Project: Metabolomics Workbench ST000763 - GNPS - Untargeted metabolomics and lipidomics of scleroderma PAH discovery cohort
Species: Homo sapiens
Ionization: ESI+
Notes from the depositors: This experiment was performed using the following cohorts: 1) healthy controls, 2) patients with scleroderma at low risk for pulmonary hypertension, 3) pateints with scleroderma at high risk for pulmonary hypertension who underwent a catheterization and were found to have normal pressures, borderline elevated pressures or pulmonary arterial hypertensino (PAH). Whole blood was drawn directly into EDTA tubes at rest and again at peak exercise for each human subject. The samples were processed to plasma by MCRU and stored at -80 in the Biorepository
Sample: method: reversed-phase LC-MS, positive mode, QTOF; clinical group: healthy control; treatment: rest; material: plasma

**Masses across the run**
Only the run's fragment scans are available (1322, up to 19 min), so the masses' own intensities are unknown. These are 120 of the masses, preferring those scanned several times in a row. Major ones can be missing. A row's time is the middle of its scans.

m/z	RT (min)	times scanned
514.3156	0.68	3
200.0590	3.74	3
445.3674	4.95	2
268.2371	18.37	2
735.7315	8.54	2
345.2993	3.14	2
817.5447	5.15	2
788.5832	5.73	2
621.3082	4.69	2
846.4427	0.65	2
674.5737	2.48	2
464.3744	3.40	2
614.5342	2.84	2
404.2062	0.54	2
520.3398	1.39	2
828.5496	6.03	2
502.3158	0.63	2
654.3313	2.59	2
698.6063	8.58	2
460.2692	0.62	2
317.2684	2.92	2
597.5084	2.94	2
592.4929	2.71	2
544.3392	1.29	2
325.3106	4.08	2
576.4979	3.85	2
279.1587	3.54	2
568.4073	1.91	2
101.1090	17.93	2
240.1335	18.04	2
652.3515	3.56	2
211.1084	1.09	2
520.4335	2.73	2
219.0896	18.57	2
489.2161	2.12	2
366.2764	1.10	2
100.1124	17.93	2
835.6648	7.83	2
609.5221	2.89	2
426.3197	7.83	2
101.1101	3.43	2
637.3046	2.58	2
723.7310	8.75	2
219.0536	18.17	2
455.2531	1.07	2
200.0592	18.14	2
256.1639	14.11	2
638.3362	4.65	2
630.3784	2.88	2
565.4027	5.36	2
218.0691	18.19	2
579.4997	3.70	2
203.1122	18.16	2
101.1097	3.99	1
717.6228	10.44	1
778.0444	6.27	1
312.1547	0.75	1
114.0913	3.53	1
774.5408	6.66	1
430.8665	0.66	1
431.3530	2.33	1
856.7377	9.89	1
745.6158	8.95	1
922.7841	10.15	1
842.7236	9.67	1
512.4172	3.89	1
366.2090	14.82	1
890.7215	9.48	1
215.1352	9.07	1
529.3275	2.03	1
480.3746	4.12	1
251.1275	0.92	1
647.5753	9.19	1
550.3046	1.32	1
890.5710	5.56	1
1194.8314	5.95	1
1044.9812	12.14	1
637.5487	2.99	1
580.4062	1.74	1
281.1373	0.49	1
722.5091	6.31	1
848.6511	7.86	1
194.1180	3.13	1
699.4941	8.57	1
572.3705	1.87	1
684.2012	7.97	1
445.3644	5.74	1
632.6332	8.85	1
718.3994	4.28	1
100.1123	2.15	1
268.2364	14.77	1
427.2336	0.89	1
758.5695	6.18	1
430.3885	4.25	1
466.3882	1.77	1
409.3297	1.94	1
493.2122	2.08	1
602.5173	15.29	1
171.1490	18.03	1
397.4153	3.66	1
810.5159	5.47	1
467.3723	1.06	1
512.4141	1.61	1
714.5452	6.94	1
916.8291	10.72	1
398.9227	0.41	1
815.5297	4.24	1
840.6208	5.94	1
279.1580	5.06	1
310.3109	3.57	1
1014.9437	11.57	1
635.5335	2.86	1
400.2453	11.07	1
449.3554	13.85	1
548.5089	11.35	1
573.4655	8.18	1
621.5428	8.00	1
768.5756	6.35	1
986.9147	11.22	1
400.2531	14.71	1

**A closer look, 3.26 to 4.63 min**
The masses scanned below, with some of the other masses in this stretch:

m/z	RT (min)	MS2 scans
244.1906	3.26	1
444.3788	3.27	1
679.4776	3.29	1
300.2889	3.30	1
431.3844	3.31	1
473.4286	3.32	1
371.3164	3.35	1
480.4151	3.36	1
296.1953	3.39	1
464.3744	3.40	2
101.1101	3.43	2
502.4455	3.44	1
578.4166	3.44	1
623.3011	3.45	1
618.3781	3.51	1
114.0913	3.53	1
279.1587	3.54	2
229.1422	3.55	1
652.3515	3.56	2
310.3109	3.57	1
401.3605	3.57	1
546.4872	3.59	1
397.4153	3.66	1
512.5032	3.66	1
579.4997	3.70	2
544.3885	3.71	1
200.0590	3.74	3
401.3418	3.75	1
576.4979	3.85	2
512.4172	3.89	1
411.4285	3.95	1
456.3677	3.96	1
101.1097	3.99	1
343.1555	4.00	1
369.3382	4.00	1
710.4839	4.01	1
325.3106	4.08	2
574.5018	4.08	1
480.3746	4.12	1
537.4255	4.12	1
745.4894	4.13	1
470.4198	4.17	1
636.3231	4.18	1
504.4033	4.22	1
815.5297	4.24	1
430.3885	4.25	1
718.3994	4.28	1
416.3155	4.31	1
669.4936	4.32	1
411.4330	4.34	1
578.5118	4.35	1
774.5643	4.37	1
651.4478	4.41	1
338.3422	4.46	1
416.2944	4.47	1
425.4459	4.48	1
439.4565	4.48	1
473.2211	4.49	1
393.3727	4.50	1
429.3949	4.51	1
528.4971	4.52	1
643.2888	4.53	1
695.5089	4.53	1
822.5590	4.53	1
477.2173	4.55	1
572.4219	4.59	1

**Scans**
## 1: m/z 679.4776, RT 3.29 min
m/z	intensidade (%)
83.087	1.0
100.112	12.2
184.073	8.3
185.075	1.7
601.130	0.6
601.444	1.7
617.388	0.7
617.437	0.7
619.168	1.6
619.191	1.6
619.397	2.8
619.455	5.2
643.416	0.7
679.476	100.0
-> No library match. No confident formula. Mass differences fit C2H4O2 to 619.455. By mass alone: 100.112 C6H14N+.

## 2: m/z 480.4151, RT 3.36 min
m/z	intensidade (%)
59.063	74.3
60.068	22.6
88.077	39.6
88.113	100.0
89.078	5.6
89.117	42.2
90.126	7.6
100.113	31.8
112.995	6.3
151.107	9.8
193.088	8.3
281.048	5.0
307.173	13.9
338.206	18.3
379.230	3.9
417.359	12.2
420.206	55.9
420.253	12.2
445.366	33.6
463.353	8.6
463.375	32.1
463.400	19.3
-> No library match. No confident formula. By mass alone: 151.107 C5H15N2O3+, 100.113 C6H14N+, 88.113 C5H14N+, 88.077 C4H10NO+.

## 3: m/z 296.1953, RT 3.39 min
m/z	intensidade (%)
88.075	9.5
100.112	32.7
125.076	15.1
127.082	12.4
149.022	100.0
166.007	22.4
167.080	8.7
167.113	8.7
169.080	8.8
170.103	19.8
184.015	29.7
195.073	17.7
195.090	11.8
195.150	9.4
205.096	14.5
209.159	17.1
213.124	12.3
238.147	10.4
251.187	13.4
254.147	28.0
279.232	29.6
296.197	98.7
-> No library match. No confident formula. By mass alone: 100.112 C6H14N+, 88.075 C4H10NO+.

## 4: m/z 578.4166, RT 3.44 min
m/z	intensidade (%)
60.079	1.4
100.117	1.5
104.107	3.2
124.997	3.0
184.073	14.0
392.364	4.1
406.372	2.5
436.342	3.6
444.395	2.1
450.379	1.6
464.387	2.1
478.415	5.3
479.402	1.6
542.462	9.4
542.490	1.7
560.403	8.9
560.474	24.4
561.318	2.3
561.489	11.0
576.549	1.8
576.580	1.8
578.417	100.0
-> [M+H]+ of LPC 22:1, C30H60NO7P (rule-based lipid annotation).
Annotated peaks: m/z 104.107 C5H14NO+ | m/z 184.073 C5H15NO4P+ | m/z 464.387 C25H55NO4P+ | m/z 578.417 C30H61NO7P+ (precursor)

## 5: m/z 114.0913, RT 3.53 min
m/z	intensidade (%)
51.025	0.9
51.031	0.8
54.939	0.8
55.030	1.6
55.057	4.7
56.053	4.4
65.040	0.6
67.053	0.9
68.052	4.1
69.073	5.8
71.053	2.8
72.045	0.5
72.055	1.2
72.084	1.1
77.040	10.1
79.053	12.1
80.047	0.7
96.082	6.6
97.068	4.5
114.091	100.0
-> The ion is C6H12NO+.

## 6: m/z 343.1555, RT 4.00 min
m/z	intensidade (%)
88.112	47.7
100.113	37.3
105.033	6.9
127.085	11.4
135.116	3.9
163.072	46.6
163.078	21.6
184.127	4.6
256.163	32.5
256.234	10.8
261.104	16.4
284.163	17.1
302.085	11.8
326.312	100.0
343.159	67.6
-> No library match. No confident formula. By mass alone: 100.113 C6H14N+, 88.112 C5H14N+.

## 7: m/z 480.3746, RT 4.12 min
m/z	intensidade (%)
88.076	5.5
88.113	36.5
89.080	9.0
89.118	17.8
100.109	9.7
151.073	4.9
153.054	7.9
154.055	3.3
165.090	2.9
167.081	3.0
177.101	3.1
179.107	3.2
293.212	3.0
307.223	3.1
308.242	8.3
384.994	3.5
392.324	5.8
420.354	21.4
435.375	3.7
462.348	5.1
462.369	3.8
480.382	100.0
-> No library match. No confident formula. Mass differences fit C2H4O2 to 420.354. By mass alone: 88.113 C5H14N+, 88.076 C4H10NO+.

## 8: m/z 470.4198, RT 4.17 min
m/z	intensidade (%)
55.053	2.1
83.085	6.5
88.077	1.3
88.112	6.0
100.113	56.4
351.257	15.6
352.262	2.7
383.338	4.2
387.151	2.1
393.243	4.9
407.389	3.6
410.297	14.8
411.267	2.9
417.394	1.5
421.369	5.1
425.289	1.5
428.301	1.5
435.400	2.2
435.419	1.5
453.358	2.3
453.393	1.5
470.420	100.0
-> Tentative composition C28H56NO4+. This scan alone may not settle the call. Estimated probability 0.74.
Annotated peaks: m/z 83.085 C6H11+ | m/z 88.112 C5H14N+ | m/z 100.113 C6H14N+ | m/z 407.389 C27H51O2+ | m/z 421.369 C27H49O3+ | m/z 470.420 C28H56NO4+ (precursor)

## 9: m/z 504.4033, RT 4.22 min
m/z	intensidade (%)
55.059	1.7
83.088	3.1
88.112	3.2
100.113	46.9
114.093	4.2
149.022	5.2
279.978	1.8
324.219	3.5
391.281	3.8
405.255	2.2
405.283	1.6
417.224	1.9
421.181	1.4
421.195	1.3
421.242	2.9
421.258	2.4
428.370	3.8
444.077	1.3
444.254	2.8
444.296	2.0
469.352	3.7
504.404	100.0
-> Tentative composition C31H54NO4+. This scan alone may not settle the call. Estimated probability 0.71.
Annotated peaks: m/z 88.112 C5H14N+ | m/z 100.113 C6H14N+ | m/z 114.093 C6H12NO+ | m/z 149.022 C8H5O3+ | m/z 324.219 C18H30NO4+ | m/z 504.404 C31H54NO4+ (precursor)

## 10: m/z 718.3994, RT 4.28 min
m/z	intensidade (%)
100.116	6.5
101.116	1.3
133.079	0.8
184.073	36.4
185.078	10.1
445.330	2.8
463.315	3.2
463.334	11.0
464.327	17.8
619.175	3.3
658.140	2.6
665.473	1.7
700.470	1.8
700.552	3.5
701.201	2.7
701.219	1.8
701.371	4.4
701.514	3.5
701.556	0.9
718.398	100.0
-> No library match. Tentative formulas, best first: C48H52N3O3+ 0.16. Mass differences fit NH3 to 701.371.

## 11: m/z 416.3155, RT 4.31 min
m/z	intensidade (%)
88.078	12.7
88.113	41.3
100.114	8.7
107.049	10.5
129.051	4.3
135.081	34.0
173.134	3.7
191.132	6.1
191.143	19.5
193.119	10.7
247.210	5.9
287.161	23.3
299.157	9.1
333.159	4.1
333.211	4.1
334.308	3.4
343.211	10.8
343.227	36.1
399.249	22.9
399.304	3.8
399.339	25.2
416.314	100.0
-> The ion is C26H42NO3+. This scan alone may not settle the call. Estimated probability 0.91.
Annotated peaks: m/z 107.049 C7H7O+ | m/z 135.081 C9H11O+ | m/z 173.134 C13H17+ | m/z 191.143 C13H19O+ | m/z 343.227 C22H31O3+ | m/z 416.314 C26H42NO3+ (precursor)

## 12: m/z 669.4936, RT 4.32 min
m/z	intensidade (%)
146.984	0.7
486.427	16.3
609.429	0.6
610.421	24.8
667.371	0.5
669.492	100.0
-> Tentatively the lipid SM 30:1;O2 (C35H71N2O6P, [M+Na]+). Estimated probability 0.68.
Annotated peaks: m/z 610.421 C32H62NNaO6P+ | m/z 669.492 C35H71N2NaO6P+ (precursor)

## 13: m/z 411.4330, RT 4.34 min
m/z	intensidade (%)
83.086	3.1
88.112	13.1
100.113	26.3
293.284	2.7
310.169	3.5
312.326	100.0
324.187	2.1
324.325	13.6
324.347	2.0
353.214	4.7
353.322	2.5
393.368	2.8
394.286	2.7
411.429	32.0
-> The ion is C26H55N2O+. Estimated probability 0.94.
Annotated peaks: m/z 88.112 C5H14N+ | m/z 100.113 C6H14N+ | m/z 312.326 C20H42NO+ | m/z 324.325 C21H42NO+ | m/z 411.429 C26H55N2O+ (precursor)

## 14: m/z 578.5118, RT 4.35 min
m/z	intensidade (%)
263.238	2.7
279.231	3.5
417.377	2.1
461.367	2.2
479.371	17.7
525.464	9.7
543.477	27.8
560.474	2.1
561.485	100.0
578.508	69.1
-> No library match. No confident formula. Mass differences fit NH3 to 561.485, H2O + NH3 to 543.477.

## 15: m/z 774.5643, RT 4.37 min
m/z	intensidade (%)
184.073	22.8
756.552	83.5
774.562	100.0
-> Probably PC 34:2;O, C42H80NO9P, as [M+H]+. Estimated probability 0.75.
Annotated peaks: m/z 184.073 C5H15NO4P+ | m/z 756.552 C42H79NO8P+ | m/z 774.562 C42H81NO9P+ (precursor)

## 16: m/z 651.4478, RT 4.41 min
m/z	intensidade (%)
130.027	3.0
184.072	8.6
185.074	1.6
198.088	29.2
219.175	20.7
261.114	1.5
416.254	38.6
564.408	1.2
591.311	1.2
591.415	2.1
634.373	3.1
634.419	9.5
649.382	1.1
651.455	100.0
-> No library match. Tentative formulas, best first: C38H59N4O5+ 0.27. Mass differences fit NH3 to 634.419.

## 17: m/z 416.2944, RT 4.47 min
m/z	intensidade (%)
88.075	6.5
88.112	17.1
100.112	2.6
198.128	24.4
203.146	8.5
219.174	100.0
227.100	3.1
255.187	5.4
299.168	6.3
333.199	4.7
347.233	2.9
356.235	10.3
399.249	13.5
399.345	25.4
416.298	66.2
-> Tentatively 2,6-ditert-butyl-4-[(dibenzylamino)methyl]phenol, CC(C)(C)c1cc(CN(Cc2ccccc2)Cc2ccccc2)cc(C(C)(C)C)c1O (C29H37NO, [M+H]+). Estimated probability 0.63. Likely class: Benzene and substituted derivatives.
Annotated peaks: m/z 88.075 C4H10NO+ | m/z 88.112 C5H14N+ | m/z 198.128 C14H16N+ | m/z 219.174 C15H23O+ | m/z 356.235 C26H30N+ | m/z 416.298 C29H38NO+ (precursor)
Chance of each structure for C29H37NO [M+H]+: 2,6-ditert-butyl-4-[(dibenzylamino)methyl]phenol, CC(C)(C)c1cc(CN(Cc2ccccc2)Cc2ccccc2)cc(C(C)(C)C)c1O: 63% | 2,6-di(butan-2-yl)-4-[(dibenzylamino)methyl]phenol, CCC(C)c1cc(CN(Cc2ccccc2)Cc2ccccc2)cc(C(C)CC)c1O: 5% | 2,4-ditert-butyl-6-[(dibenzylamino)methyl]phenol, CC(C)(C)c1cc(CN(Cc2ccccc2)Cc2ccccc2)c(O)c(C(C)(C)C)c1: 4% | none of these: 28%

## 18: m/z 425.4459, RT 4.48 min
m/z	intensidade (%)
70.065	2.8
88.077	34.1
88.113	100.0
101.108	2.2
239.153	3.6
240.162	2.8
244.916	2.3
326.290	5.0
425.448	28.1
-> Tentative composition C27H57N2O+. Estimated probability 0.51.
Annotated peaks: m/z 88.077 C4H10NO+ | m/z 88.113 C5H14N+ | m/z 425.448 C27H57N2O+ (precursor)

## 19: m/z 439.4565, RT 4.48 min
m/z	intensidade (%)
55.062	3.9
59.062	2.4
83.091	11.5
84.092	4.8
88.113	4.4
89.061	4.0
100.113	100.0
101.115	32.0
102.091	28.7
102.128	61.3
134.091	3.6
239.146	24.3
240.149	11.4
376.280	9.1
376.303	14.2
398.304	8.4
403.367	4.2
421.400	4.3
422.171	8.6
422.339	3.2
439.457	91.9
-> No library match. No confident formula. By mass alone: 102.128 C6H16N+, 100.113 C6H14N+.

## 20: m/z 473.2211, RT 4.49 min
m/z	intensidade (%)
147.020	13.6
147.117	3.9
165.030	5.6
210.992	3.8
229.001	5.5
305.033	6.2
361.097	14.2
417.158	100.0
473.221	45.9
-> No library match. Tentative formulas, best first: C23H39O6P2+ 0.21. Mass differences fit C4H8 to 417.158.

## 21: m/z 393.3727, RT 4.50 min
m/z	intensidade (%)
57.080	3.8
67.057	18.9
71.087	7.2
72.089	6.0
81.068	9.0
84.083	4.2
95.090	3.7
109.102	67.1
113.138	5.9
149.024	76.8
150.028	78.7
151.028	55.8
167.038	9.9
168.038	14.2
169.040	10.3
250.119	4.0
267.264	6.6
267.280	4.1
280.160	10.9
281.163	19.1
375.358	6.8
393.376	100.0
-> Tentative composition C26H49O2+. This ion alone may not settle the call.

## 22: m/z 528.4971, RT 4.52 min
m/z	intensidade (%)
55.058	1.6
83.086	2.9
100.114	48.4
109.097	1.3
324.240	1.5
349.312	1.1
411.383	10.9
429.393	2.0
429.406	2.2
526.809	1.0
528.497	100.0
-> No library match. Tentative formulas, best first: C32H66NO4+ 0.86. If C32H66NO4+: peaks explained: 429.406 C30H53O+, 429.393 C26H53O4+, 411.383 C26H51O3+, 83.086 C6H11+.

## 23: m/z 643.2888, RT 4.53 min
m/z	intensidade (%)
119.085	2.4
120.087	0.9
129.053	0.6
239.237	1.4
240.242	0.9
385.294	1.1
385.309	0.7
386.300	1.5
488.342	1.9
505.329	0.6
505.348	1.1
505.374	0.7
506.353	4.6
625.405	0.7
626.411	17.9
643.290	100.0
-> Tentative composition C33H50NaO7P2+. This ion alone may not settle the call.

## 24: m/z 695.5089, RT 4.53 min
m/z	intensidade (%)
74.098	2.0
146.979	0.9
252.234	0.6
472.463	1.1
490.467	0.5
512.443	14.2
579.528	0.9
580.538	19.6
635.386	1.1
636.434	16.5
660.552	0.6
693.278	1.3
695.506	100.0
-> The ion is C37H73N2NaO6P+. Estimated probability 0.98. Likely class: Sphingolipids.
Annotated peaks: m/z 636.434 C34H64NNaO6P+ | m/z 695.506 C37H73N2NaO6P+ (precursor)

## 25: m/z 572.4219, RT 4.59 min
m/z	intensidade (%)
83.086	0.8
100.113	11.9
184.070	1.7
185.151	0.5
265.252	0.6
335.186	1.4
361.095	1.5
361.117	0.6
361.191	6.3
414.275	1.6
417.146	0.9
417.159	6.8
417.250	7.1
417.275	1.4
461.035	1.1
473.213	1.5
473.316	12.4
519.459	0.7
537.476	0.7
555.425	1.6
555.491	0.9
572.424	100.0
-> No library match. No confident formula. By mass alone: 100.113 C6H14N+, 83.086 C6H11+.

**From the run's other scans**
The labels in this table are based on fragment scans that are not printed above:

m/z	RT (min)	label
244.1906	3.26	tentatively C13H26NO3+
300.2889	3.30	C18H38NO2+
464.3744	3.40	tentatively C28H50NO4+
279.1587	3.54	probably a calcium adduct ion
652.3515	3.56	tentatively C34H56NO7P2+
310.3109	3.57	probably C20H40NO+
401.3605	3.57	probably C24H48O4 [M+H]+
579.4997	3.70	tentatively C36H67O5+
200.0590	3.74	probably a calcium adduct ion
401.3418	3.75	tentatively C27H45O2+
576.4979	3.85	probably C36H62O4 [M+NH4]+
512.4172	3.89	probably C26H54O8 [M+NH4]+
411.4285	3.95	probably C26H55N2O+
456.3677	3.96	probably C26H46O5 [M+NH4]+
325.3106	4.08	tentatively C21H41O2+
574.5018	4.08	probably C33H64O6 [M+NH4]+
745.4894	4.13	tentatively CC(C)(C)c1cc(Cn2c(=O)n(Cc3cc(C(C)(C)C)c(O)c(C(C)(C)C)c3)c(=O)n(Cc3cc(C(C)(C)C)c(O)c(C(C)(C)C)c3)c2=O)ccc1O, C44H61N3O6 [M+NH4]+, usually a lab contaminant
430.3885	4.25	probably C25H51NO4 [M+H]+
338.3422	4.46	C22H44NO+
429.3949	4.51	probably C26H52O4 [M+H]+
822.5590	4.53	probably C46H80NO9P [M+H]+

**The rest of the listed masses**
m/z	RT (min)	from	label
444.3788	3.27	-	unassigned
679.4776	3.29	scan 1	unassigned
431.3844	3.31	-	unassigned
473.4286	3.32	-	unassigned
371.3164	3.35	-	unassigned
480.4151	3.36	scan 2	unassigned
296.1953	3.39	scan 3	unassigned
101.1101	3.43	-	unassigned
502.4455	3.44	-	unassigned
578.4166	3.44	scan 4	LPC 22:1, C30H60NO7P [M+H]+
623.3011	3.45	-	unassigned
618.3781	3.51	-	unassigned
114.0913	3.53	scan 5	probably C6H12NO+
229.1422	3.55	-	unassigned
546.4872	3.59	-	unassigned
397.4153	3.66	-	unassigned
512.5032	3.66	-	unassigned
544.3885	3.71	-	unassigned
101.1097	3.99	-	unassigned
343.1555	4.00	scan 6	unassigned
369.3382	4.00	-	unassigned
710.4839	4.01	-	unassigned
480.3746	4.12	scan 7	unassigned
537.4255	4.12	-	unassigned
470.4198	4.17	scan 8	tentatively C28H56NO4+
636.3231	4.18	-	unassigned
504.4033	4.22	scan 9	tentatively C31H54NO4+
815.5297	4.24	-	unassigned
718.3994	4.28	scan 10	unassigned
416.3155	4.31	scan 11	probably C26H42NO3+
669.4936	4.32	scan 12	tentatively SM 30:1;O2, C35H71N2O6P [M+Na]+
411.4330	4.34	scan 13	C26H55N2O+
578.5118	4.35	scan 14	unassigned
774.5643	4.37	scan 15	likely PC 34:2;O, C42H80NO9P [M+H]+
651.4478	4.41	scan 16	unassigned
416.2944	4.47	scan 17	tentatively 2,6-ditert-butyl-4-[(dibenzylamino)methyl]phenol, C29H37NO [M+H]+, usually a lab contaminant
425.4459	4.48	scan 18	tentatively C27H57N2O+
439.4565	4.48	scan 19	unassigned
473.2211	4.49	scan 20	unassigned
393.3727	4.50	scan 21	tentatively C26H49O2+
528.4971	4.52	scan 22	unassigned
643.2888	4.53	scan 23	tentatively C33H50NaO7P2+
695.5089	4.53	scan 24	C37H73N2NaO6P+
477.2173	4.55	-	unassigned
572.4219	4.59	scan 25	unassigned